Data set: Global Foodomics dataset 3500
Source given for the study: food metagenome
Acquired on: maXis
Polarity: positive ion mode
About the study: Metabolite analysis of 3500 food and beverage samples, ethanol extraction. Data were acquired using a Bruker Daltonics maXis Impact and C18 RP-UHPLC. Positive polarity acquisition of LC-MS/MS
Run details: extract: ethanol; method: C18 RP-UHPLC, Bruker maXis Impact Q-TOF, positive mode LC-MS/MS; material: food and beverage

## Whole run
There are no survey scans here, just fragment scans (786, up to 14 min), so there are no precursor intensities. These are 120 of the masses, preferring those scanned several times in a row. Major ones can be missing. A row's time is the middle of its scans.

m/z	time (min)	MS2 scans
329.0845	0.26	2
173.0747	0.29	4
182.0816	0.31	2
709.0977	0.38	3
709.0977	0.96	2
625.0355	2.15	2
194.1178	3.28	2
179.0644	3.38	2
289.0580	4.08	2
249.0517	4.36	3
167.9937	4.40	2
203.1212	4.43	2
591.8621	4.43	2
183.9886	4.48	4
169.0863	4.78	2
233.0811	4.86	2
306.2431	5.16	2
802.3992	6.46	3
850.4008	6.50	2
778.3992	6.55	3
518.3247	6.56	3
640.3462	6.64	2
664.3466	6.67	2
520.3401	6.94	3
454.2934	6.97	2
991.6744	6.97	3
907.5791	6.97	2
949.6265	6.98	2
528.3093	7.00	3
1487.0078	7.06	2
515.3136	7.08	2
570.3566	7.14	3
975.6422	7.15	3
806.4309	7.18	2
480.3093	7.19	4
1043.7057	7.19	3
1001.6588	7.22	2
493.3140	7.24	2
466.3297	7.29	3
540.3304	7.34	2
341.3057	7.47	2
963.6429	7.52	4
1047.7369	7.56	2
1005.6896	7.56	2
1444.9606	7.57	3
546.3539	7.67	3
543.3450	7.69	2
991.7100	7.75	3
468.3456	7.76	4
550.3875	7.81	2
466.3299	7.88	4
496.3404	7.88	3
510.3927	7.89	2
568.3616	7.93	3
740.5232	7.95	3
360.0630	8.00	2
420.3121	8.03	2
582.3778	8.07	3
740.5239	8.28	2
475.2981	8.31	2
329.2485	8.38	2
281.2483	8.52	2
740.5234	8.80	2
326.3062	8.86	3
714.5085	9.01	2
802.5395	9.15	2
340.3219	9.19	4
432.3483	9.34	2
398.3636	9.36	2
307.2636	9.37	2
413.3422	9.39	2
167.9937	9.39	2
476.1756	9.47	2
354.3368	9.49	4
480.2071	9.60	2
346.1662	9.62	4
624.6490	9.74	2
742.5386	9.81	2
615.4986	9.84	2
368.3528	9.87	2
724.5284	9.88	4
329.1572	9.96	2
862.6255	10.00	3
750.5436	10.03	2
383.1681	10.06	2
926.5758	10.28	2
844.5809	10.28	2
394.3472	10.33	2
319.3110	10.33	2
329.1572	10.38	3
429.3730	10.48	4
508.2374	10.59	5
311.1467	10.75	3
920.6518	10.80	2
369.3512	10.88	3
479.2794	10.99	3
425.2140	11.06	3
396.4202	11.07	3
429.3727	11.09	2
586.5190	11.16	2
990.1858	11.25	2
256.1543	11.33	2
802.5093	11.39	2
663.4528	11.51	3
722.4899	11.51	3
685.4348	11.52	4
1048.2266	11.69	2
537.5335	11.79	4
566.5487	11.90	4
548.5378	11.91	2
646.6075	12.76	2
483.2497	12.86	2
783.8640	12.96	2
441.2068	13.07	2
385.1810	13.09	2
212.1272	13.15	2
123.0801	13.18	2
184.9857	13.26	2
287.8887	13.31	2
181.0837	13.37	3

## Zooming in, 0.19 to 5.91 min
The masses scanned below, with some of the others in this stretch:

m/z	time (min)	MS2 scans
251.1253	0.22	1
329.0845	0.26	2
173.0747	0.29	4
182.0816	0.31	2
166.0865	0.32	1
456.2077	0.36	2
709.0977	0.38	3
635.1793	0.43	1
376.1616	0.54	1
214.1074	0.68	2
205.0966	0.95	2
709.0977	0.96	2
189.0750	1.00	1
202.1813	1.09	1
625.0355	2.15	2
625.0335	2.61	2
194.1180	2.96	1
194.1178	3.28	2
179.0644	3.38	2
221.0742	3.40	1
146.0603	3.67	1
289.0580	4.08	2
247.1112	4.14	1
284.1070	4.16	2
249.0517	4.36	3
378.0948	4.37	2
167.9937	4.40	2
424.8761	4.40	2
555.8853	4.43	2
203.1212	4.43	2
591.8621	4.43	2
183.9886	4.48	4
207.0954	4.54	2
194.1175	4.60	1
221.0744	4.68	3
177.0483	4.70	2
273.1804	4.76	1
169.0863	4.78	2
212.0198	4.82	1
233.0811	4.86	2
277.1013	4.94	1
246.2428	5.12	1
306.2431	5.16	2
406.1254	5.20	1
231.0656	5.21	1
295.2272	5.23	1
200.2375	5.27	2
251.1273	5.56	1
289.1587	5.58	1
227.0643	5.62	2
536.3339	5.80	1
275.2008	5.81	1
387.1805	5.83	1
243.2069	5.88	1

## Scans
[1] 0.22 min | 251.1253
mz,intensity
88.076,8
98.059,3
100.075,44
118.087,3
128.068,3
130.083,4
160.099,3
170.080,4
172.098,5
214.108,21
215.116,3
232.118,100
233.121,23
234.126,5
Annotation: Fragments with one fitting formula: 172.098 C8H14NO3+, 88.076 C4H10NO+. No confident formula. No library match.

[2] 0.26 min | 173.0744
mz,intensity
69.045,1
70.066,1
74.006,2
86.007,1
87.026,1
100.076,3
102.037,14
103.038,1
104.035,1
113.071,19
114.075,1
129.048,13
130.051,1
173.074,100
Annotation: Composition C7H13N2OS+; not identified further. (p = 0.95).
Annotated peaks: 69.045: C3H5N2+ | 70.066: C4H8N+ | 74.006: C2H4NS+ | 86.007: C3H4NS+ | 87.026: C4H7S+ | 100.076: C5H10NO+ | 102.037: C4H8NS+ | 113.071: C5H9N2O+ | 129.048: C5H9N2S+ | 173.074: precursor

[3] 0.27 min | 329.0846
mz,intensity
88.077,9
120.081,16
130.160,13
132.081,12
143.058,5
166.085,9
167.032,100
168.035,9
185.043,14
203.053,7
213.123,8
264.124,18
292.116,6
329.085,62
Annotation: Mass differences fit C6H10O5 to 167.032. Fragments with one fitting formula: 120.081 C8H10N+. Possible markers: 120.081 (phenylalanine immonium). No confident formula. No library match.

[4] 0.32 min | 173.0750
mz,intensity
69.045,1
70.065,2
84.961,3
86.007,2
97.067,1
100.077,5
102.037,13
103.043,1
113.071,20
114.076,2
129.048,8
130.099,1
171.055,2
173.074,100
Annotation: Likely formula C7H12N2OS ([M+H]+, ion C7H13N2OS+). (p = 0.81).
Chance of each structure for C7H12N2OS [M+H]+: 38% 4-(4,5-dihydro-1,3-thiazol-2-yl)morpholine, C1CSC(N2CCOCC2)=N1 | 62% something else
Annotated peaks: 69.045: C3H5N2+ | 70.065: C4H8N+ | 100.077: C5H10NO+ | 102.037: C4H8NS+ | 113.071: C5H9N2O+ | 129.048: C5H9N2S+ | 173.074: precursor

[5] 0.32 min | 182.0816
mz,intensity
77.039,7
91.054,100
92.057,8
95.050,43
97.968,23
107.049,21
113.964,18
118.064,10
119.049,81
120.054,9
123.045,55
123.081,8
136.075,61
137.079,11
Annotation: C9H11NO3, [M+H]+: Tyrosine or an isomer (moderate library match). NC(Cc1ccc(O)cc1)C(=O)O. Belongs to Organic acids and derivatives / Carboxylic acids and derivatives.
Annotated peaks: 77.039: C6H5+ | 91.054: C7H7+ | 95.050: C6H7O+ | 107.049: C7H7O+ | 119.049: C8H7O+ | 136.075: C8H10NO+

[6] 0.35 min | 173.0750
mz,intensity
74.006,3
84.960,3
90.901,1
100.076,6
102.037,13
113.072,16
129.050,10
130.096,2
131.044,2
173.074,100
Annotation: Likely formula C7H12N2OS ([M+H]+, ion C7H13N2OS+). (p = 0.81).
Chance of each structure for C7H12N2OS [M+H]+: 38% 4-(4,5-dihydro-1,3-thiazol-2-yl)morpholine, C1CSC(N2CCOCC2)=N1 | 62% something else
Annotated peaks: 74.006: C2H4NS+ | 100.076: C5H10NO+ | 102.037: C4H8NS+ | 113.072: C5H9N2O+ | 173.074: precursor

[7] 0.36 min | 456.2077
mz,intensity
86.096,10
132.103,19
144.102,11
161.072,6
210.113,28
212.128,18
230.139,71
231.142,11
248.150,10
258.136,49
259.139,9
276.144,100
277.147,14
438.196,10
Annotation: Likely formula C18H33NO12 ([M+H]+, ion C18H34NO12+). (p = 0.98).
Chance of each structure for C18H33NO12 [M+H]+: 23% CC(C)CC(NCC1(O)OCC(O)C(OC2OC(CO)C(O)C(O)C2O)C1O)C(=O)O | 13% CC(C)CC(NCC1(O)OC(CO)C(OC2OC(CO)C(O)C(O)C2O)C1O)C(=O)O | 64% something else
Annotated peaks: 86.096: C5H12N+ | 132.103: C6H14NO2+ | 144.102: C7H14NO2+ | 210.113: C11H16NO3+ | 212.128: C11H18NO3+ | 230.139: C11H20NO4+ | 248.150: C11H22NO5+ | 276.144: C12H22NO6+ | 438.196: C18H32NO11+

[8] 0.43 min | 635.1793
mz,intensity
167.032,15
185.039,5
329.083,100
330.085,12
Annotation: Best ion formula, uncertain: C24H36NaO18+. (p = 0.66).
Annotated peaks: 167.032: C6H8NaO4+ | 329.083: C21H13O4+

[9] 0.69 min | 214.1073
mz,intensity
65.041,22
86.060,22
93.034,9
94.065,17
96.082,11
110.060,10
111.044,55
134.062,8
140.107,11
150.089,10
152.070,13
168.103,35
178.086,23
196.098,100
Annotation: Likely formula C10H15NO4 ([M+H]+, ion C10H16NO4+). (p = 0.95).
Chance of each structure for C10H15NO4 [M+H]+: 43% 2,5-dihydroxy-5-methyl-3-morpholin-4-ylcyclopent-2-en-1-one, CC1(O)CC(N2CCOCC2)=C(O)C1=O | 57% something else
Annotated peaks: 86.060: C4H8NO+ | 93.034: C6H5O+ | 94.065: C6H8N+ | 96.082: C6H10N+ | 110.060: C6H8NO+ | 111.044: C6H7O2+ | 140.107: C8H14NO+ | 152.070: C8H10NO2+ | 168.103: C9H14NO2+ | 178.086: C10H12NO2+

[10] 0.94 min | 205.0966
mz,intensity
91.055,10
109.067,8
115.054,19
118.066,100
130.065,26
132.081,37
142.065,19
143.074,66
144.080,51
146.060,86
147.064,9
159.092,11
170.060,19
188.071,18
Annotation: Level 2: Tryptophan | C11H12N2O2 | [M+H]+ | NC(Cc1c[nH]c2ccccc12)C(=O)O Regioisomers cannot be ruled out by MS2. Class: Organoheterocyclic compounds / Indoles and derivatives.
Annotated peaks: 91.055: C7H7+ | 115.054: C9H7+ | 118.066: C8H8N+ | 130.065: C9H8N+ indolylmethyl (quinolinium) | 132.081: C9H10N+ | 142.065: C10H8N+ | 143.074: C10H9N+• | 144.080: C10H10N+ | 146.060: C9H8NO+ | 159.092: C10H11N2+ tryptophan immonium | 170.060: C11H8NO+ | 188.071: C11H10NO2+

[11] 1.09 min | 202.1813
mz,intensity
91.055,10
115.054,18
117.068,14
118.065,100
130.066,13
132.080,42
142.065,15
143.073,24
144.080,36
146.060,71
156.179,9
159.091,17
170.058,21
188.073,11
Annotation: No confident formula. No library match.

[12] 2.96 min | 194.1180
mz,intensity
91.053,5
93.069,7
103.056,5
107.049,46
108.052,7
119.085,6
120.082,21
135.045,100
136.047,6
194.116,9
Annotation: Composition C11H16NO2+; not identified further. (p = 1.00).
Chance of each structure: 14% (4-carboxyphenyl)methyl-trimethylazanium, C[N+](C)(C)Cc1ccc(C(=O)O)cc1 as [M]+ | 3% 2-phenyl-2-(trimethylazaniumyl)acetate, C[N+](C)(C)C(C(=O)[O-])c1ccccc1 as [M+H]+ | 3% C[N+](C)(C)CC(=O)c1ccc(O)cc1 as [M]+ (in silico) | 80% something else
Annotated peaks: 93.069: C7H9+ | 107.049: C7H7O+ | 119.085: C9H11+ | 120.082: C8H10N+ | 135.045: C8H7O2+ | 194.116: precursor

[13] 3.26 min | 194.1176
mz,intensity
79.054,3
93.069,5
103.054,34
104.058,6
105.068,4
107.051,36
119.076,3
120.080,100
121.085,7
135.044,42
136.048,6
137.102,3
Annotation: Likely formula C11H15NO2 ([M+H]+, ion C11H16NO2+). This scan alone may not settle the call. (p = 0.85).
Annotated peaks: 93.069: C7H9+ | 103.054: C8H7+ | 120.080: C8H10N+ | 135.044: C8H7O2+

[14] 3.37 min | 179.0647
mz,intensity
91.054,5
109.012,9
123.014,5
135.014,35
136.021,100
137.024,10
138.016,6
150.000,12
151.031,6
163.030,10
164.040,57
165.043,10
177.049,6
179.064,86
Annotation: Tentatively N,N-dimethyl-1,3-benzothiazol-2-amine, CN(C)c1nc2ccccc2s1 (C9H10N2S, [M+H]+). (p = 0.67).
Chance of each structure for C9H10N2S [M+H]+: 67% N,N-dimethyl-1,3-benzothiazol-2-amine, CN(C)c1nc2ccccc2s1 | 33% something else
Annotated peaks: 91.054: C7H7+ | 135.014: C7H5NS+• | 136.021: C7H6NS+ | 164.040: C8H8N2S+• | 179.064: precursor

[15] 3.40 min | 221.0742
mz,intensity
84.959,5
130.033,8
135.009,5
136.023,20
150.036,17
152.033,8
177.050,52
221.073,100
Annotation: Best ion formula, uncertain: C11H13N2OS+. The call may need more than this one scan.

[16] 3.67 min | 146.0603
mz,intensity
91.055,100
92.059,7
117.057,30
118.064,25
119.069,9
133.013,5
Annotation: Best ion formula, uncertain: C9H8NO+. Possibly formed in the source. (p = 0.71).
Annotated peaks: 91.055: C7H7+ | 117.057: C8H7N+• | 118.064: C8H8N+

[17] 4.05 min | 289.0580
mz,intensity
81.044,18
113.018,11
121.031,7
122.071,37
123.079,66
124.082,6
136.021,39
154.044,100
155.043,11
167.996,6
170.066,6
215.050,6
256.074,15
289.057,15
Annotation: [M+H]+ of C13H12N4S2, probably Cc1ncc(CSc2nc3ccccc3s2)c(N)n1. (p = 0.73). Class: Benzothiazoles.
Chance of each structure for C13H12N4S2 [M+H]+: 73% Cc1ncc(CSc2nc3ccccc3s2)c(N)n1 | 27% something else
Annotated peaks: 81.044: C4H5N2+ | 113.018: C4H5N2S+ | 122.071: C6H8N3+ | 123.079: C6H9N3+• | 136.021: C7H6NS+ | 154.044: C6H8N3S+ | 289.057: precursor

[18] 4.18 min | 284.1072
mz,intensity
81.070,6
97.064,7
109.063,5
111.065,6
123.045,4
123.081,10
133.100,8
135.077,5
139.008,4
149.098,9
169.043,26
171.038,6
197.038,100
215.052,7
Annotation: Fragments with one fitting formula: 123.081 C8H11O+, 81.070 C6H9+. Candidate ion formulas, none certain: C12H18N3O3S+ 0.31. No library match.

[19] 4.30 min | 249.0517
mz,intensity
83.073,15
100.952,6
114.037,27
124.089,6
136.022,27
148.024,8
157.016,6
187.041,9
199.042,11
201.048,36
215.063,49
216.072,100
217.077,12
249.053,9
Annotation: Likely formula C12H12N2S2 ([M+H]+, ion C12H13N2S2+). (p = 0.94). Class: Benzothiazoles.
Chance of each structure for C12H12N2S2 [M+H]+: 14% c1ccc2sc(SCC3=NCCC3)nc2c1 (in silico) | 86% something else
Annotated peaks: 100.952: C3HS2+ | 114.037: C5H8NS+ | 136.022: C7H6NS+ | 201.048: C11H9N2S+ | 215.063: C12H11N2S+ | 216.072: C12H12N2S+• | 249.053: precursor

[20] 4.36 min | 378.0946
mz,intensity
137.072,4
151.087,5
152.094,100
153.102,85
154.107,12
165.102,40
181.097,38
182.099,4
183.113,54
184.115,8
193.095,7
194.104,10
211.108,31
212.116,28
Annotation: Fragments with one fitting formula: 153.102 C8H13N2O+, 151.087 C8H11N2O+. No confident formula. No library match.

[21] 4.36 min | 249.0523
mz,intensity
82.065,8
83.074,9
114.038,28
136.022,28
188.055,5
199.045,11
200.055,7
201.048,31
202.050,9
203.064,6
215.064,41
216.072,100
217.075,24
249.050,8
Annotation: Likely formula C12H12N2S2 ([M+H]+, ion C12H13N2S2+). (p = 0.94). Class: Benzothiazoles.
Chance of each structure for C12H12N2S2 [M+H]+: 14% c1ccc2sc(SCC3=NCCC3)nc2c1 (in silico) | 86% something else
Annotated peaks: 82.065: C5H8N+ | 114.038: C5H8NS+ | 136.022: C7H6NS+ | 199.045: C12H9NS+• | 201.048: C11H9N2S+ | 203.064: C11H11N2S+ | 215.064: C12H11N2S+ | 216.072: C12H12N2S+• | 249.050: precursor

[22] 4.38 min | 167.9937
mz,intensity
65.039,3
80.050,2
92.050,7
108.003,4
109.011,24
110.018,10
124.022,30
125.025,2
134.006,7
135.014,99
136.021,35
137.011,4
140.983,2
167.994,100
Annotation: Putatively 2-Mercaptobenzothiazole (C7H5NS2, [M+H]+): S=c1[nH]c2ccccc2s1 Isomers are not excluded. (Organoheterocyclic compounds / Benzothiazoles).
Annotated peaks: 65.039: C5H5+ | 92.050: C6H6N+ | 109.011: C6H5S+ | 110.018: C6H6S+• | 124.022: C6H6NS+ | 134.006: C7H4NS+ | 135.014: C7H5NS+• | 140.983: C6H5S2+ | 167.994: precursor

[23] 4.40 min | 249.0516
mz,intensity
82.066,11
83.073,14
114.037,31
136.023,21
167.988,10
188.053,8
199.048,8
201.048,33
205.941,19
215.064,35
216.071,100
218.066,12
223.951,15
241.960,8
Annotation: Mass differences fit H2S to 215.064, CH4S to 201.048. Candidate ion formulas, none certain: C12H13N2S2+ 0.44. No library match.

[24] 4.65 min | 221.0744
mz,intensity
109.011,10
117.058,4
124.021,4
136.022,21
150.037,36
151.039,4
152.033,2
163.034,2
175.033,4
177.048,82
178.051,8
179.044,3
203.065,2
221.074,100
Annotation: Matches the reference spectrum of 2-(4-Morpholinyl)benzothiazole. Formula C11H12N2OS, ion [M+H]+, structure C1CN(c2nc3ccccc3s2)CCO1. Compound class: Organoheterocyclic compounds > Benzothiazoles.
Annotated peaks: 124.021: C6H6NS+ | 136.022: C7H6NS+ | 150.037: C8H8NS+ | 175.033: C9H7N2S+ | 177.048: C9H9N2S+ | 203.065: C11H11N2S+ | 221.074: precursor

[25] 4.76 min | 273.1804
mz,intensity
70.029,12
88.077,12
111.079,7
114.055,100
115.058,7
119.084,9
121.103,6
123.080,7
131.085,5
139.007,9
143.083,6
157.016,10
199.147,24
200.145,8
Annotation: Fragments with one fitting formula: 123.080 C8H11O+, 114.055 C5H8NO2+, 70.029 C3H4NO+. Candidate ion formulas, none certain: C13H25N2O4+ 0.09. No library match.

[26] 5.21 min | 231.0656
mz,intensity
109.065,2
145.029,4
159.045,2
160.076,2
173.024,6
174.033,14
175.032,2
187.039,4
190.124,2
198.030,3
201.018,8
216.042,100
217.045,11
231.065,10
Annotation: Best ion formula, uncertain: C13H11O4+. The call may need more than this one scan. (p = 0.81).
Chance of each structure for C13H10O4 [M+H]+: 7% 1-(4-methoxyfuro[2,3-f][1]benzofuran-8-yl)ethanone, COc1c2ccoc2c(C(C)=O)c2ccoc12 | 6% Coriandrin, COc1c2ccoc2cc2cc(C)oc(=O)c12 | 3% Visnagin, COc1c2ccoc2cc2oc(C)cc(=O)c12 | 84% something else
Annotated peaks: 145.029: C9H5O2+ | 216.042: C12H8O4+• | 231.065: precursor

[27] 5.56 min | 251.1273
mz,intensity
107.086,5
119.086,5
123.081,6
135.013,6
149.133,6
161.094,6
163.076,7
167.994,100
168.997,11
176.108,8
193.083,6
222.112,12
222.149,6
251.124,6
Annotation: Fragments with one fitting formula: 123.081 C8H11O+, 119.086 C9H11+, 107.086 C8H11+. No confident formula. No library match.

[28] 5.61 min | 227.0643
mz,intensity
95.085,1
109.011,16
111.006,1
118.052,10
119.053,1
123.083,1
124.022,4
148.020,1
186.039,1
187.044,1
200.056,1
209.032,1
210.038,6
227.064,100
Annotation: Likely formula C13H10N2S ([M+H]+, ion C13H11N2S+). (p = 0.89).
Chance of each structure for C13H10N2S [M+H]+: 31% 4-(1,3-benzothiazol-2-yl)aniline, Nc1ccc(-c2nc3ccccc3s2)cc1 | 69% something else
Annotated peaks: 109.011: C6H5S+ | 118.052: C7H6N2+• | 124.022: C6H6NS+ | 210.038: C13H8NS+ | 227.064: precursor

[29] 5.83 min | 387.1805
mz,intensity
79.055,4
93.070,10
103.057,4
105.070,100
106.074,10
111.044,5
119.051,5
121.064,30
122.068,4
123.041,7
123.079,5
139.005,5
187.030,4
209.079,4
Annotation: Fragments with one fitting formula: 111.044 C6H7O2+, 105.070 C8H9+, 93.070 C7H9+. No confident formula. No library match.

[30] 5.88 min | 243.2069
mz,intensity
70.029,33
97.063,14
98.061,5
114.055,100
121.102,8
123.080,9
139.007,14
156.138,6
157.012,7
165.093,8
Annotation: Candidate ion formulas, none certain: C13H27N2O2+ 0.64. The first would be C13H26N2O2 as [M+H]+. If C13H27N2O2+: peaks explained: 156.138 C9H18NO+, 123.080 C8H11O+, 121.102 C9H13+, 114.055 C5H8NO2+, 70.029 C3H4NO+. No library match.

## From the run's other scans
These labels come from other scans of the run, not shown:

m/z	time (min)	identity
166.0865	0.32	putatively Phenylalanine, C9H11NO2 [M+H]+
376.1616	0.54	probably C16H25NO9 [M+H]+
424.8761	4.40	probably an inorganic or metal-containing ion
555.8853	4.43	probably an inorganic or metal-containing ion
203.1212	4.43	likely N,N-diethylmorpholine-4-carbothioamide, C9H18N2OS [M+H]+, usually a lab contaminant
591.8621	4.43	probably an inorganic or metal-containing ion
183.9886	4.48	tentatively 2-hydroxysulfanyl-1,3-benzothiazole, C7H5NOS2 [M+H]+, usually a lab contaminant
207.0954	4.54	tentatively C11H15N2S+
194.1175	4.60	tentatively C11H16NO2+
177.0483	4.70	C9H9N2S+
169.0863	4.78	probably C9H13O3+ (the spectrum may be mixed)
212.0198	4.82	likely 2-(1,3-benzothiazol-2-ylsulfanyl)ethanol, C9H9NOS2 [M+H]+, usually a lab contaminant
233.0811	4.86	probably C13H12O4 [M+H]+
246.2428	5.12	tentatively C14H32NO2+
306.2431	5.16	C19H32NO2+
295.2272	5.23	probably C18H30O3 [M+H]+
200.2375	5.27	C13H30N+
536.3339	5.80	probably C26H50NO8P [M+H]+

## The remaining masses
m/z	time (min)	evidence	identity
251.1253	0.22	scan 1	no label
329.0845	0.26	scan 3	no label
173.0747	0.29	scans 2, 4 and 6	probably C7H12N2OS [M+H]+
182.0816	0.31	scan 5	tentatively Tyrosine or an isomer, C9H11NO3 [M+H]+
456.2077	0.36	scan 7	probably C18H33NO12 [M+H]+
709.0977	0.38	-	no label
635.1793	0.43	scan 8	tentatively C24H36NaO18+
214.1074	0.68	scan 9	probably C10H15NO4 [M+H]+
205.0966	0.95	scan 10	putatively Tryptophan, C11H12N2O2 [M+H]+
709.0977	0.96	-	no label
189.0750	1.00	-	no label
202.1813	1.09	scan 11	no label
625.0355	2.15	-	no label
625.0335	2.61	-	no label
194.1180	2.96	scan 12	C11H16NO2+
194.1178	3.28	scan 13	probably C11H15NO2 [M+H]+
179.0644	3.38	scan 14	tentatively N,N-dimethyl-1,3-benzothiazol-2-amine, C9H10N2S [M+H]+, usually a lab contaminant
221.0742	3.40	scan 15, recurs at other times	tentatively C11H13N2OS+ (perhaps background, or a peak's tail)
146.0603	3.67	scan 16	tentatively C9H8NO+
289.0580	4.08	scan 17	likely Cc1ncc(CSc2nc3ccccc3s2)c(N)n1, C13H12N4S2 [M+H]+
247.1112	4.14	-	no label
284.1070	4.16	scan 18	no label
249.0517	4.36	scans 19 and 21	probably C12H12N2S2 [M+H]+
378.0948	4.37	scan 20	no label
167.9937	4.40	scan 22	putatively 2-Mercaptobenzothiazole, C7H5NS2 [M+H]+, usually a lab contaminant
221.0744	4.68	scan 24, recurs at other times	putatively 2-(4-Morpholinyl)benzothiazole, C11H12N2OS [M+H]+, usually a lab contaminant (perhaps background, or a peak's tail)
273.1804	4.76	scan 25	no label
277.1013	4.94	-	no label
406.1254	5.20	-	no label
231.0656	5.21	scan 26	tentatively C13H11O4+
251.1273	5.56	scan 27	no label
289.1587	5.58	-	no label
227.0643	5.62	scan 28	probably C13H10N2S [M+H]+
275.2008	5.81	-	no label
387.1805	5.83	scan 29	no label
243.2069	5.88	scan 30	no label